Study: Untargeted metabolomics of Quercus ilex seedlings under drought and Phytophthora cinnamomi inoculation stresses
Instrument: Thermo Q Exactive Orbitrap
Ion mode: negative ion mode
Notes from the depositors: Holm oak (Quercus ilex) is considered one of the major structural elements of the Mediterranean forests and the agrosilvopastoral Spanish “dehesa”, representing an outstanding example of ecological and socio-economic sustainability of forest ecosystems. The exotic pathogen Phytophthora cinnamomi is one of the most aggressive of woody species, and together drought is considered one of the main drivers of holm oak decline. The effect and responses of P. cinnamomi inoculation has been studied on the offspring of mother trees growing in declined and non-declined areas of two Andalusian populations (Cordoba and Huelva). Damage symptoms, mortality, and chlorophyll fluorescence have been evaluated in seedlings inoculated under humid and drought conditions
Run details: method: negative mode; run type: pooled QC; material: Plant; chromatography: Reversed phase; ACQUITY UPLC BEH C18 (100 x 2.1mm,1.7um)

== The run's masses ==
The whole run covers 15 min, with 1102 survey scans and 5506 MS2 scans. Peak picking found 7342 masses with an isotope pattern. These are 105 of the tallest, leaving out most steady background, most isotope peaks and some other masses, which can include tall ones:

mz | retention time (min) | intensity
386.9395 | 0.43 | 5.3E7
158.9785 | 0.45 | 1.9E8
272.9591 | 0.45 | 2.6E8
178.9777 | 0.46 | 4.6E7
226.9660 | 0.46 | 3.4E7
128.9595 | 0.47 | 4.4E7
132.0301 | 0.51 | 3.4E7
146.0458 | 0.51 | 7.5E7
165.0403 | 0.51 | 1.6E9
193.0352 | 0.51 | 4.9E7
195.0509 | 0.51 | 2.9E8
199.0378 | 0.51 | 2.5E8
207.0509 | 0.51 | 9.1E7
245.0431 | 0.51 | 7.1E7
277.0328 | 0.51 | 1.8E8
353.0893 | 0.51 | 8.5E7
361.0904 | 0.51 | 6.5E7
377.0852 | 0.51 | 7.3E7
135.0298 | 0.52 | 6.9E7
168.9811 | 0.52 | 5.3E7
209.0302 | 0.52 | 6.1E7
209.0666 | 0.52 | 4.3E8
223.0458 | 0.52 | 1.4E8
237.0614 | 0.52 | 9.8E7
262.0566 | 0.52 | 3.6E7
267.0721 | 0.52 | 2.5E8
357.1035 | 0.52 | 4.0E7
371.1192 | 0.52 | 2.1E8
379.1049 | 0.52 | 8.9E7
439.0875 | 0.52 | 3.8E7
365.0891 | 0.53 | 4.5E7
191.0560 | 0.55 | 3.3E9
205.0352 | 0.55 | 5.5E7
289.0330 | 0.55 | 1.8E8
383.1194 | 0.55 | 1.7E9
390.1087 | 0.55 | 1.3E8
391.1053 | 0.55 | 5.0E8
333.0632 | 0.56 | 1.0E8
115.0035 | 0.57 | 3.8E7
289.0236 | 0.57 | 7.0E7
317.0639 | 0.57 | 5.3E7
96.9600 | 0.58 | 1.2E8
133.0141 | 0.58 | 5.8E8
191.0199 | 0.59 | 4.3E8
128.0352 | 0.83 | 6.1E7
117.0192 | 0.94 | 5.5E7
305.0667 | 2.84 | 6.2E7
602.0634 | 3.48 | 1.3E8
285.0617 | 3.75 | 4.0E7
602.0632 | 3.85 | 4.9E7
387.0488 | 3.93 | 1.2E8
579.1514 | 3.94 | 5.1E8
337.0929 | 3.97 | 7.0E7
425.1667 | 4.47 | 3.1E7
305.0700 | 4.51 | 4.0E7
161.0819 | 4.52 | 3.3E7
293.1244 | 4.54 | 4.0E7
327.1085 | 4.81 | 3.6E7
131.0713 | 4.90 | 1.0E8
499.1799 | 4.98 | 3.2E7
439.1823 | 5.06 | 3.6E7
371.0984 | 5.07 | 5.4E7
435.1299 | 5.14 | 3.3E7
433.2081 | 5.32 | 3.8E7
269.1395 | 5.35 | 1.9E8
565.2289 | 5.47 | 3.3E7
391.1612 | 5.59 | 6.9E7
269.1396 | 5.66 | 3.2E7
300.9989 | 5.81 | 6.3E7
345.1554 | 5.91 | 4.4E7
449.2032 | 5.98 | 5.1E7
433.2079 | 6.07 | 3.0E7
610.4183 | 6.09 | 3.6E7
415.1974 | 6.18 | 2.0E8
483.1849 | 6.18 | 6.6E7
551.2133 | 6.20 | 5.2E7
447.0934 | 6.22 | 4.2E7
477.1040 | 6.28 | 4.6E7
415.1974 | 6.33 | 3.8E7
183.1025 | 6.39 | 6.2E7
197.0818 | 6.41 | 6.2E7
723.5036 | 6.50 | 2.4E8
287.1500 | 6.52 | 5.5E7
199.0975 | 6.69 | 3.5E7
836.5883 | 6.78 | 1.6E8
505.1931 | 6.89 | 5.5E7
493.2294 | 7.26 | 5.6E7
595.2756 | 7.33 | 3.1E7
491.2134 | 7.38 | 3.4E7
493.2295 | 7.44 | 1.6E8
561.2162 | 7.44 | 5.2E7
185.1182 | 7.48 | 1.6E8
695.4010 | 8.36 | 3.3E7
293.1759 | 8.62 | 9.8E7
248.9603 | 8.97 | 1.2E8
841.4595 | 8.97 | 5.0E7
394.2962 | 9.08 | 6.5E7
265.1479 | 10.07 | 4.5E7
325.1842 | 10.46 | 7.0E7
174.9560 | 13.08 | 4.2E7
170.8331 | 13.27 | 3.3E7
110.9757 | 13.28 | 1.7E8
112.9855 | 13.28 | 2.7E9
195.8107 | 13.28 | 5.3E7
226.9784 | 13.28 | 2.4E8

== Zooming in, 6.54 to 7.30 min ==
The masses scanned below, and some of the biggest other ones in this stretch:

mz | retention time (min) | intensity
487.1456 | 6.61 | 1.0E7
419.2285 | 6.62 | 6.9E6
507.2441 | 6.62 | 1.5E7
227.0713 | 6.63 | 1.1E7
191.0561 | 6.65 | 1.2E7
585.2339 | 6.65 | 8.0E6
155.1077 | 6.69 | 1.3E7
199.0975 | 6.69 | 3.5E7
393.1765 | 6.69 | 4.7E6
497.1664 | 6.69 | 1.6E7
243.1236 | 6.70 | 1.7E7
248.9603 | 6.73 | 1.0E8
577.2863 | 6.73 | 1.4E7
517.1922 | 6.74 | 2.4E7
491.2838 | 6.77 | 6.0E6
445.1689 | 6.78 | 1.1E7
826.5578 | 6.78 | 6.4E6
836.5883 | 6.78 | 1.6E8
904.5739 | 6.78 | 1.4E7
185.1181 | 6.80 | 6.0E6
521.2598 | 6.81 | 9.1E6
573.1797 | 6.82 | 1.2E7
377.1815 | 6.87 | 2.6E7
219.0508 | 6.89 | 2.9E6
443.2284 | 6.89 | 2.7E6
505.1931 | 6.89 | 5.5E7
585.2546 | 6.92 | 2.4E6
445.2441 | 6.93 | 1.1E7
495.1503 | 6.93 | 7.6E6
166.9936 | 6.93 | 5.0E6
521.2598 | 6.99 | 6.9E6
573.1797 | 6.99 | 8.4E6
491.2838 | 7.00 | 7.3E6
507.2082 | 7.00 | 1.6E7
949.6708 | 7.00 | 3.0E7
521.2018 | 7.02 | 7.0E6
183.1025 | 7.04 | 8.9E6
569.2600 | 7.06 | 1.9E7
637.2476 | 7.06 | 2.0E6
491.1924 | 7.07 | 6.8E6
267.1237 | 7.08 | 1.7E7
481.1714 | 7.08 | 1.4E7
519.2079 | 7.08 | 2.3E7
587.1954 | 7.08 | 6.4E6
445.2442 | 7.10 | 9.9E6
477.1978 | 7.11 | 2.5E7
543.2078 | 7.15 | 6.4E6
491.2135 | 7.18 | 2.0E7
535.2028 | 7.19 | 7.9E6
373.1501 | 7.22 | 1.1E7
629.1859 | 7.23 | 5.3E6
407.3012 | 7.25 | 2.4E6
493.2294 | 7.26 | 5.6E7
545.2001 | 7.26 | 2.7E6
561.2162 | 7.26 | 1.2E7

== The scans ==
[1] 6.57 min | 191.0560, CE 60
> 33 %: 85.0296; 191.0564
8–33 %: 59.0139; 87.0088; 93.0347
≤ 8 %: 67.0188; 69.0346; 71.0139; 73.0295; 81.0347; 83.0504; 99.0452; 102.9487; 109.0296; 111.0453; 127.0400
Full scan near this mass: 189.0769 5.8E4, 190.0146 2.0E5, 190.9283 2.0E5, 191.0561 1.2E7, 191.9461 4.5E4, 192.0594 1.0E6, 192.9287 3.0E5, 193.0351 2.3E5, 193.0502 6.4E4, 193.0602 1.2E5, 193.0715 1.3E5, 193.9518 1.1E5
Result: C7H12O6, seen as [M-H]-. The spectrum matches Quinic acid, O=C(O)C1(O)CC(O)C(O)C(O)C1 (MSI level 2). Regioisomers cannot be ruled out by MS2.
Annotated peaks: 59.0139 C2H3O2- acetate or sugar cross-ring ion; 67.0188 C4H3O-; 69.0346 C4H5O-; 71.0139 C3H3O2-; 73.0295 C3H5O2-; 81.0347 C5H5O-; 83.0504 C5H7O-; 85.0296 C4H5O2-; 87.0088 C3H3O3-; 93.0347 C6H5O-; 99.0452 C5H7O2-; 109.0296 C6H5O2-; 111.0453 C6H7O2-; 127.0400 C6H7O3-; 191.0564 precursor

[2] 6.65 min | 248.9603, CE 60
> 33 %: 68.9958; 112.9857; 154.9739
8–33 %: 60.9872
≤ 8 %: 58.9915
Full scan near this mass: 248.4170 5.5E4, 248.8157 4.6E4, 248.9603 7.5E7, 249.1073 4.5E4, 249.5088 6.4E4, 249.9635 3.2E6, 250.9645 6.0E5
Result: The ion is C4F6NaO4-. This ion alone may not settle the call. (p = 0.96).
Annotated peaks: 68.9958 CF3-; 112.9857 C2F3O2-; 154.9739 C2F4NaO2-

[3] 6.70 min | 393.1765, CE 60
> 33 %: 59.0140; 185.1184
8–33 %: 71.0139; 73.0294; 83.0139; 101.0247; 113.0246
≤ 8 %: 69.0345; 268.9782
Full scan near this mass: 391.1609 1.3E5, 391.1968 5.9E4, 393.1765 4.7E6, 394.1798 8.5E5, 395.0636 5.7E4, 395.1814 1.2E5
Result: The ion is C17H29O10-. (p = 1.00).
Annotated peaks: 59.0140 C2H3O2-; 69.0345 C4H5O-; 71.0139 C3H3O2-; 73.0294 C3H5O2-; 83.0139 C4H3O2-; 101.0247 C4H5O3-; 113.0246 C5H5O3-; 185.1184 C10H17O3-

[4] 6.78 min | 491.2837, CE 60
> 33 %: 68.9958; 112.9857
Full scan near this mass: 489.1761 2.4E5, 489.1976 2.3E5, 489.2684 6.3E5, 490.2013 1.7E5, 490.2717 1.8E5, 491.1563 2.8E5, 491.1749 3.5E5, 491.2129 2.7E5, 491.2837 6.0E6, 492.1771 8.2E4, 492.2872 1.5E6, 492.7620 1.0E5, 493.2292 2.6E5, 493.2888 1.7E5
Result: Tentative composition C22H44NaO10-. This ion alone may not settle the call. (p = 0.66).
Annotated peaks: 68.9958 CH2NaO2-; 112.9857 C2H2NaO4-

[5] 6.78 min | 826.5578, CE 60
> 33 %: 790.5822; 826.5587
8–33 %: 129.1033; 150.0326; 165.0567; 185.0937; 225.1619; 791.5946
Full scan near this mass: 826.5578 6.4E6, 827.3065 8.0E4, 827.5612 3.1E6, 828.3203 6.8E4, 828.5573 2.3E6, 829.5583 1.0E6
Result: Losses from the precursor: HCl to 790.5822. By mass alone: 129.1033 C6H13N2O-.

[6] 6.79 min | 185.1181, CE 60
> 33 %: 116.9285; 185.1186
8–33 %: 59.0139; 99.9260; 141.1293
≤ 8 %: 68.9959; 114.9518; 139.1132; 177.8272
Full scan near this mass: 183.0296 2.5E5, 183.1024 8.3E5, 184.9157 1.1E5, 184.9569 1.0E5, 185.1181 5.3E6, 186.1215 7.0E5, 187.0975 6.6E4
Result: Tentative composition C10H17O3-. This spectrum alone may not be enough to confirm it.

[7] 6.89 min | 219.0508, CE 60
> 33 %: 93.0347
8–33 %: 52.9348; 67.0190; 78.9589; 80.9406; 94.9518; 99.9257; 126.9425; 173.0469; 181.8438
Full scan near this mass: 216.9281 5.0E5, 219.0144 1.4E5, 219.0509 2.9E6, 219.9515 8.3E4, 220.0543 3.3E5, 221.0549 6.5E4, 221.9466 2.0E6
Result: The ion is C8H11O7-. A better scan would help confirm this.

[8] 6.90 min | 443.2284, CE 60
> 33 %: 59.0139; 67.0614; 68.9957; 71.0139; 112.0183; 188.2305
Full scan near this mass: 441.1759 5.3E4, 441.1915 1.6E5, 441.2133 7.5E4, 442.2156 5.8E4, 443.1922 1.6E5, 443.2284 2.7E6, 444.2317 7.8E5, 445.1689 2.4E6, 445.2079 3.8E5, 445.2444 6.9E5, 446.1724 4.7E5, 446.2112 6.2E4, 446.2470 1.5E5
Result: Tentative composition C22H35O9-. A better scan would help confirm this. Some main peaks are unassigned, so the spectrum may be mixed.

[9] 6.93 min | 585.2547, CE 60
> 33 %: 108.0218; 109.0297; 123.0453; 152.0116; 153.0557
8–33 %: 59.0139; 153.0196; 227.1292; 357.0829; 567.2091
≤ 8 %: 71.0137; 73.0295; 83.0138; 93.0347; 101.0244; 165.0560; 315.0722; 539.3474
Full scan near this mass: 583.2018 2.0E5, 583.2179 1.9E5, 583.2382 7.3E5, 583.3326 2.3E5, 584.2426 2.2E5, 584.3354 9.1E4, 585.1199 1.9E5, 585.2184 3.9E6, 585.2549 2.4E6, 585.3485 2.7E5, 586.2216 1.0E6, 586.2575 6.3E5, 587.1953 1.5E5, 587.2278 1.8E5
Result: Tentative composition C28H41O13-. (p = 0.63) The spectrum may be mixed.
Annotated peaks: 59.0139 C2H3O2-; 71.0137 C3H3O2-; 73.0295 C3H5O2-; 83.0138 C4H3O2-; 93.0347 C6H5O-; 101.0244 C4H5O3-; 108.0218 C6H4O2-•; 109.0297 C6H5O2-; 123.0453 C7H7O2-; 152.0116 C7H4O4-•; 153.0196 C7H5O4-; 153.0557 C8H9O3-; 165.0560 C9H9O3-; 227.1292 C12H19O4-; 315.0722 C13H15O9-; 357.0829 C15H17O10-

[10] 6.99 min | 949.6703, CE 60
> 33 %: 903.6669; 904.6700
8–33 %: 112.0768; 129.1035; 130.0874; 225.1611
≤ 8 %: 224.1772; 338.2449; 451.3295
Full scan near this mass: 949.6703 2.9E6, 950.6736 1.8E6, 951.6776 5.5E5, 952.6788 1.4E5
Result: Losses from the precursor: CH2O2 to 903.6669. By mass alone: 130.0874 C6H12NO2-, 129.1035 C6H13N2O-, 112.0768 C6H10NO-.

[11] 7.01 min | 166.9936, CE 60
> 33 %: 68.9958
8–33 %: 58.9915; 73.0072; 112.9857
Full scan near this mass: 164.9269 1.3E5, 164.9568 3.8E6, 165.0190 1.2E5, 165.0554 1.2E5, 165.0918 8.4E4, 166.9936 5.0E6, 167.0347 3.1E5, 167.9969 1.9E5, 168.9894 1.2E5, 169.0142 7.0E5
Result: [M-H]- of C3H2F6O, probably Hexafluoro-2-propanol, OC(C(F)(F)F)C(F)(F)F. (p = 0.72).
Annotated peaks: 68.9958 CF3-
Chance of each structure for C3H2F6O [M-H]-: Hexafluoro-2-propanol, OC(C(F)(F)F)C(F)(F)F 72%; none of these 28%

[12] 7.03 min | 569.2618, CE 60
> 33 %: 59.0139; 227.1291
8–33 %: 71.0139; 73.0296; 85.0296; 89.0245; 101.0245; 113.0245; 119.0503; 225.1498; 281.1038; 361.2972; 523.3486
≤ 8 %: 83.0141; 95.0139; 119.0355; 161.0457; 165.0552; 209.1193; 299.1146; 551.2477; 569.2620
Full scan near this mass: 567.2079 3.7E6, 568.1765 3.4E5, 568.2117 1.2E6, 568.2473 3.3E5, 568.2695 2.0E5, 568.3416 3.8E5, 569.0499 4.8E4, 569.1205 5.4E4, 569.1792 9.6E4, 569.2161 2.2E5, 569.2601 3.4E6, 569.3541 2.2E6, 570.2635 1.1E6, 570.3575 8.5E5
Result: Likely formula C28H42O12 ([M-H]-, ion C28H41O12-). (p = 0.80).
Annotated peaks: 59.0139 C2H3O2-; 71.0139 C3H3O2-; 73.0296 C3H5O2-; 83.0141 C4H3O2-; 85.0296 C4H5O2-; 89.0245 C3H5O3-; 95.0139 C5H3O2-; 101.0245 C4H5O3-; 113.0245 C5H5O3-; 119.0355 C4H7O4-; 119.0503 C8H7O-; 161.0457 C6H9O5-; 165.0552 C9H9O3-; 209.1193 C12H17O3-; 225.1498 C13H21O3-; 227.1291 C12H19O4-; 281.1038 C14H17O6-; 299.1146 C14H19O7-; 569.2620 precursor

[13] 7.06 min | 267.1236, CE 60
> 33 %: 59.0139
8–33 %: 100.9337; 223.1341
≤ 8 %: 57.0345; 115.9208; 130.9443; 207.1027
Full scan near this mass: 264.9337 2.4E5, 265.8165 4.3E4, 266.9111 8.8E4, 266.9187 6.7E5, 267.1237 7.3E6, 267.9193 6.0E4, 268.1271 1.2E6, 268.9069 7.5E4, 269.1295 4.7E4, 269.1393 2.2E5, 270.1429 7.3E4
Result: Tentative composition C14H19O5-. (p = 0.68).
Annotated peaks: 57.0345 C3H5O-; 59.0139 C2H3O2-; 207.1027 C12H15O3-; 223.1341 C13H19O3-

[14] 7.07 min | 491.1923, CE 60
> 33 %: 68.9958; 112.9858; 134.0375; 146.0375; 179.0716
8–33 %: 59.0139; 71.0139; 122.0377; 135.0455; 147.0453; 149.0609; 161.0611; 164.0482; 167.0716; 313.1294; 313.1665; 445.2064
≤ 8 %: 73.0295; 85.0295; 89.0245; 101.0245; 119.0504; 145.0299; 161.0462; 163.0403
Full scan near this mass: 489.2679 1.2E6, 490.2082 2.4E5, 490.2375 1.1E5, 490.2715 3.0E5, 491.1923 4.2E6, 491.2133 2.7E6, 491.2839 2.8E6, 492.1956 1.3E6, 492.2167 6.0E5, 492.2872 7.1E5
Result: The ion is C25H31O10-. (p = 1.00) The spectrum may be mixed.
Annotated peaks: 59.0139 C2H3O2-; 71.0139 C3H3O2-; 73.0295 C3H5O2-; 85.0295 C4H5O2-; 89.0245 C3H5O3-; 101.0245 C4H5O3-; 119.0504 C8H7O-; 122.0377 C7H6O2-•; 134.0375 C8H6O2-•; 135.0455 C8H7O2-; 145.0299 C9H5O2-; 146.0375 C9H6O2-•; 147.0453 C9H7O2-; 149.0609 C9H9O2-; 161.0462 C6H9O5-; 161.0611 C10H9O2-; 163.0403 C9H7O3-; 164.0482 C9H8O3-•; 167.0716 C9H11O3-; 179.0716 C10H11O3-; 313.1294 C15H21O7-; 313.1665 C16H25O6-

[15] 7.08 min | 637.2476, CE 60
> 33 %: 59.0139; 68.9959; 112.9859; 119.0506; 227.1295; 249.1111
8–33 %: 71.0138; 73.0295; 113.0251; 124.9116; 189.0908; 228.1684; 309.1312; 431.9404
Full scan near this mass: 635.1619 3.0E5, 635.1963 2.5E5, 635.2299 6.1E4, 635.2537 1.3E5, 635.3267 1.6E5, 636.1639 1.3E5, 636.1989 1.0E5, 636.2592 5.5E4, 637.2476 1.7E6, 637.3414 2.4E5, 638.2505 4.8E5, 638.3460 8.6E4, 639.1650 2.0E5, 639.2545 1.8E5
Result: Elutes with scan 12, and the two masses fit one molecule, C28H42O12, as [M-H]- there and [M-H+HCOONa]- here. So this ion is probably C29H42NaO14-.
Annotated peaks: 59.0139 C2H3O2-; 68.9959 CH2NaO2-; 71.0138 C3H3O2-; 73.0295 C3H5O2-; 112.9859 C2H2NaO4-; 113.0251 C5H5O3-; 119.0506 C8H7O-; 189.0908 C10H14NaO2-; 227.1295 C12H19O4-; 249.1111 C12H18NaO4-

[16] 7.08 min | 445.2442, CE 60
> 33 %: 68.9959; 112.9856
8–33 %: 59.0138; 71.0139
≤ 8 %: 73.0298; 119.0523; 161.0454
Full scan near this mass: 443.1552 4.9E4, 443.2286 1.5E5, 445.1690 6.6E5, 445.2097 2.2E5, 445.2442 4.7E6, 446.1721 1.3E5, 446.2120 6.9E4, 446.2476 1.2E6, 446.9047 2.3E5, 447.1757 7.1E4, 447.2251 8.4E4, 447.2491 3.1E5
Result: By mass alone: 161.0454 C6H9O5-, 71.0139 C3H3O2-, 59.0138 C2H3O2-.

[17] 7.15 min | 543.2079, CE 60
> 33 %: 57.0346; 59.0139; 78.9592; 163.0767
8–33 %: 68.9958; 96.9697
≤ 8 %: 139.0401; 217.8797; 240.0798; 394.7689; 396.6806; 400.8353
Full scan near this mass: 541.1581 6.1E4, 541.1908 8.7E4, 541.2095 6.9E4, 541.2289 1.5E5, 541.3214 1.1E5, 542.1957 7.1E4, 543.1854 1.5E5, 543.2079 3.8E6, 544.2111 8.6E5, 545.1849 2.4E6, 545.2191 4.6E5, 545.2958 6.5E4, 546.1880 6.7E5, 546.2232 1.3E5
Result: Tentative composition C23H36NaO13-. This ion alone may not settle the call. (p = 0.62).
Annotated peaks: 57.0346 C3H5O-; 59.0139 C2H3O2-; 68.9958 CH2NaO2-; 139.0401 C7H7O3-; 163.0767 C10H11O2-

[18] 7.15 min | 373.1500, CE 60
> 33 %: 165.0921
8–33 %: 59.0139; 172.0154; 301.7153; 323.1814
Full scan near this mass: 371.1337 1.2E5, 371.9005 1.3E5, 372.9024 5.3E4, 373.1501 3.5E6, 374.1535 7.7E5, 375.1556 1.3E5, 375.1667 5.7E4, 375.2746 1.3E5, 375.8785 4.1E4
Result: Likely formula C16H24O7 ([M+HCOO]-, ion C17H25O9-). (p = 0.71).
Annotated peaks: 59.0139 C2H3O2-; 165.0921 C10H13O2-
Chance of each structure for C16H24O7 [M+HCOO]-: Perilloside B, C=C(C)C1CC=C(C(=O)OC2OC(CO)C(O)C(O)C2O)CC1 27%; Xylaroside B, CCCc1cccc(OC2OC(CO)C(O)C(O)C2O)c1CO 9%; none of these 64%

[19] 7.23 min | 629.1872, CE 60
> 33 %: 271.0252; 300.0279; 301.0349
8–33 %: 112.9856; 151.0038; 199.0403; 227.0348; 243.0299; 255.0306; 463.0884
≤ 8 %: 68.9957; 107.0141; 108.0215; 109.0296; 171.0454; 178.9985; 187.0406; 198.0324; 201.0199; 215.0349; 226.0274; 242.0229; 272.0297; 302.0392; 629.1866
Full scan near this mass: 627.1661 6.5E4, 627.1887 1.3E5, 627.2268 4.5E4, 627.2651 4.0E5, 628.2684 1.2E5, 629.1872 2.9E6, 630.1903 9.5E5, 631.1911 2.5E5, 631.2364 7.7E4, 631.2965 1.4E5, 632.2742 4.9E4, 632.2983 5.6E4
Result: Tentatively Cypellogin A, CC(C)(O)C1CC=C(C(=O)OCC2OC(Oc3c(-c4ccc(O)c(O)c4)oc4cc(O)cc(O)c4c3=O)C(O)C(O)C2O)CC1 or a related isomer (C31H34O14, [M-H]-). (p = 0.62).
Annotated peaks: 109.0296 C6H5O2-; 171.0454 C11H7O2-; 187.0406 C11H7O3-; 199.0403 C12H7O3-; 215.0349 C12H7O4-; 227.0348 C13H7O4-; 243.0299 C13H7O5-; 300.0279 C15H8O7-•; 301.0349 C15H9O7-; 463.0884 C21H19O12-; 629.1866 precursor

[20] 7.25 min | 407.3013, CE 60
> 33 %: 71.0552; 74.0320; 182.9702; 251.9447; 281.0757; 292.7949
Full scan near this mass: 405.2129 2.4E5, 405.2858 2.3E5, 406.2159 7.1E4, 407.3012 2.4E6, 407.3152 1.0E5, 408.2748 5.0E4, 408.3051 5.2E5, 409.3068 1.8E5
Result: Tentative composition C21H43O7-. A better scan would help confirm this. Some main peaks are unassigned, so the spectrum may be mixed.

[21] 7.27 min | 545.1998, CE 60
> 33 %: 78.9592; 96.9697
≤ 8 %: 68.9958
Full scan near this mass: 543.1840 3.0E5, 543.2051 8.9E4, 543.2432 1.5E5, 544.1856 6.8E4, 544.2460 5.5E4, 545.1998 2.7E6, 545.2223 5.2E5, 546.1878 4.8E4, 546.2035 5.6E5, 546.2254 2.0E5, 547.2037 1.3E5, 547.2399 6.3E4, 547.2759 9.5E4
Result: The ion is C26H34NaO11-. This ion alone may not settle the call. Some main peaks are unassigned, so the spectrum may be mixed.

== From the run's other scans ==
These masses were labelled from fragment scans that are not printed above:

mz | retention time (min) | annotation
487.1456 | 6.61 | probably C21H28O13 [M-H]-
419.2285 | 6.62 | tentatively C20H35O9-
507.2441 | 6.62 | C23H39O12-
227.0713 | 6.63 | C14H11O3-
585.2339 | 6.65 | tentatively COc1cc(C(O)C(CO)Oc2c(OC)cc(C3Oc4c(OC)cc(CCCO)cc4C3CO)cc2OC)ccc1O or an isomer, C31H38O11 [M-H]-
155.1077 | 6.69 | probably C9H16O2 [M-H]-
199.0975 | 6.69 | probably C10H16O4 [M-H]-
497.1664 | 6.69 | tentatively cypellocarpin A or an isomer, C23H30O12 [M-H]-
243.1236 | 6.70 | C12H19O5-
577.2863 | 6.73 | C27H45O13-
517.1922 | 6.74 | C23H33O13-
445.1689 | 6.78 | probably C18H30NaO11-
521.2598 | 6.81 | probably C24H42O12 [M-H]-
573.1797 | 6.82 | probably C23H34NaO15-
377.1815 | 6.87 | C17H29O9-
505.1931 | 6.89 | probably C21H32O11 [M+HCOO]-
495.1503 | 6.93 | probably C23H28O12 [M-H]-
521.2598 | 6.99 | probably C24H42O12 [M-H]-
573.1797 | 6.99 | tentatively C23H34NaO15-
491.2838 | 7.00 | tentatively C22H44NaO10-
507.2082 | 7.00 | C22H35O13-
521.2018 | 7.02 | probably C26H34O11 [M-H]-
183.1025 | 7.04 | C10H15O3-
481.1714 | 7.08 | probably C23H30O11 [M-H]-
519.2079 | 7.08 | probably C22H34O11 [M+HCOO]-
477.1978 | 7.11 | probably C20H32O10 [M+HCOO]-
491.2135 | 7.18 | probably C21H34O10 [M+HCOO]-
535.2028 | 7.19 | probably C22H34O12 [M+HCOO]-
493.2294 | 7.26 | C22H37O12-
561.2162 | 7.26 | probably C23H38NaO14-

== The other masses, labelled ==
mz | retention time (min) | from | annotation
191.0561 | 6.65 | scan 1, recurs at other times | putatively Quinic acid, C7H12O6 [M-H]- (perhaps background, or a peak's tail)
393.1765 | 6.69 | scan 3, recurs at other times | C17H29O10- (perhaps background, or a peak's tail)
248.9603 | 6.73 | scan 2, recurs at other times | probably C4F6NaO4- (perhaps background, or a peak's tail)
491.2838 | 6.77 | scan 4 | tentatively C22H44NaO10-
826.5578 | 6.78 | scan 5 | no label
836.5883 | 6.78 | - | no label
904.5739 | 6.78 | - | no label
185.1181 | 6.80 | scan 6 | tentatively C10H17O3-
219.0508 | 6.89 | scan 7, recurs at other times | probably C8H11O7- (perhaps background, or a peak's tail)
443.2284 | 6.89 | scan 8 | tentatively C22H35O9- (the spectrum may be mixed)
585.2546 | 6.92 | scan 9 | tentatively C28H41O13- (the spectrum may be mixed)
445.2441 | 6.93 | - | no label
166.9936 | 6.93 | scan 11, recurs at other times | likely Hexafluoro-2-propanol, C3H2F6O [M-H]- (perhaps background, or a peak's tail)
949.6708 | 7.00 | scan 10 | no label
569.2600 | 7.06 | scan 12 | probably C28H42O12 [M-H]-
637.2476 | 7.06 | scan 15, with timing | probably [M-H+HCOONa]- of the molecule that gives 569.2600 (C28H42O12)
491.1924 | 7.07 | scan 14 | C25H31O10- (the spectrum may be mixed)
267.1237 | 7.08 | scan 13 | tentatively C14H19O5-
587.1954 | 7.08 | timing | probably [M+HCOO+HCOONa]- of the molecule that gives 519.2079 (C22H34O11)
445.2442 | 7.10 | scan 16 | no label
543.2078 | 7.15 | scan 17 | tentatively C23H36NaO13-
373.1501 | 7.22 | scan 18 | probably C16H24O7 [M+HCOO]-
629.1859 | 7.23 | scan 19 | tentatively Cypellogin A or an isomer, C31H34O14 [M-H]-
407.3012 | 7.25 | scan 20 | tentatively C21H43O7- (the spectrum may be mixed)
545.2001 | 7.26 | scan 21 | probably C26H34NaO11- (the spectrum may be mixed)

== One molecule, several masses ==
- At 7.06 min, 2 masses probably come from one molecule, C28H42O12: 569.2600 [M-H]- and 637.2476 [M-H+HCOONa]-.
- At 7.08 min, 2 masses probably come from one molecule, C22H34O11: 519.2079 [M+HCOO]- and 587.1954 [M+HCOO+HCOONa]-.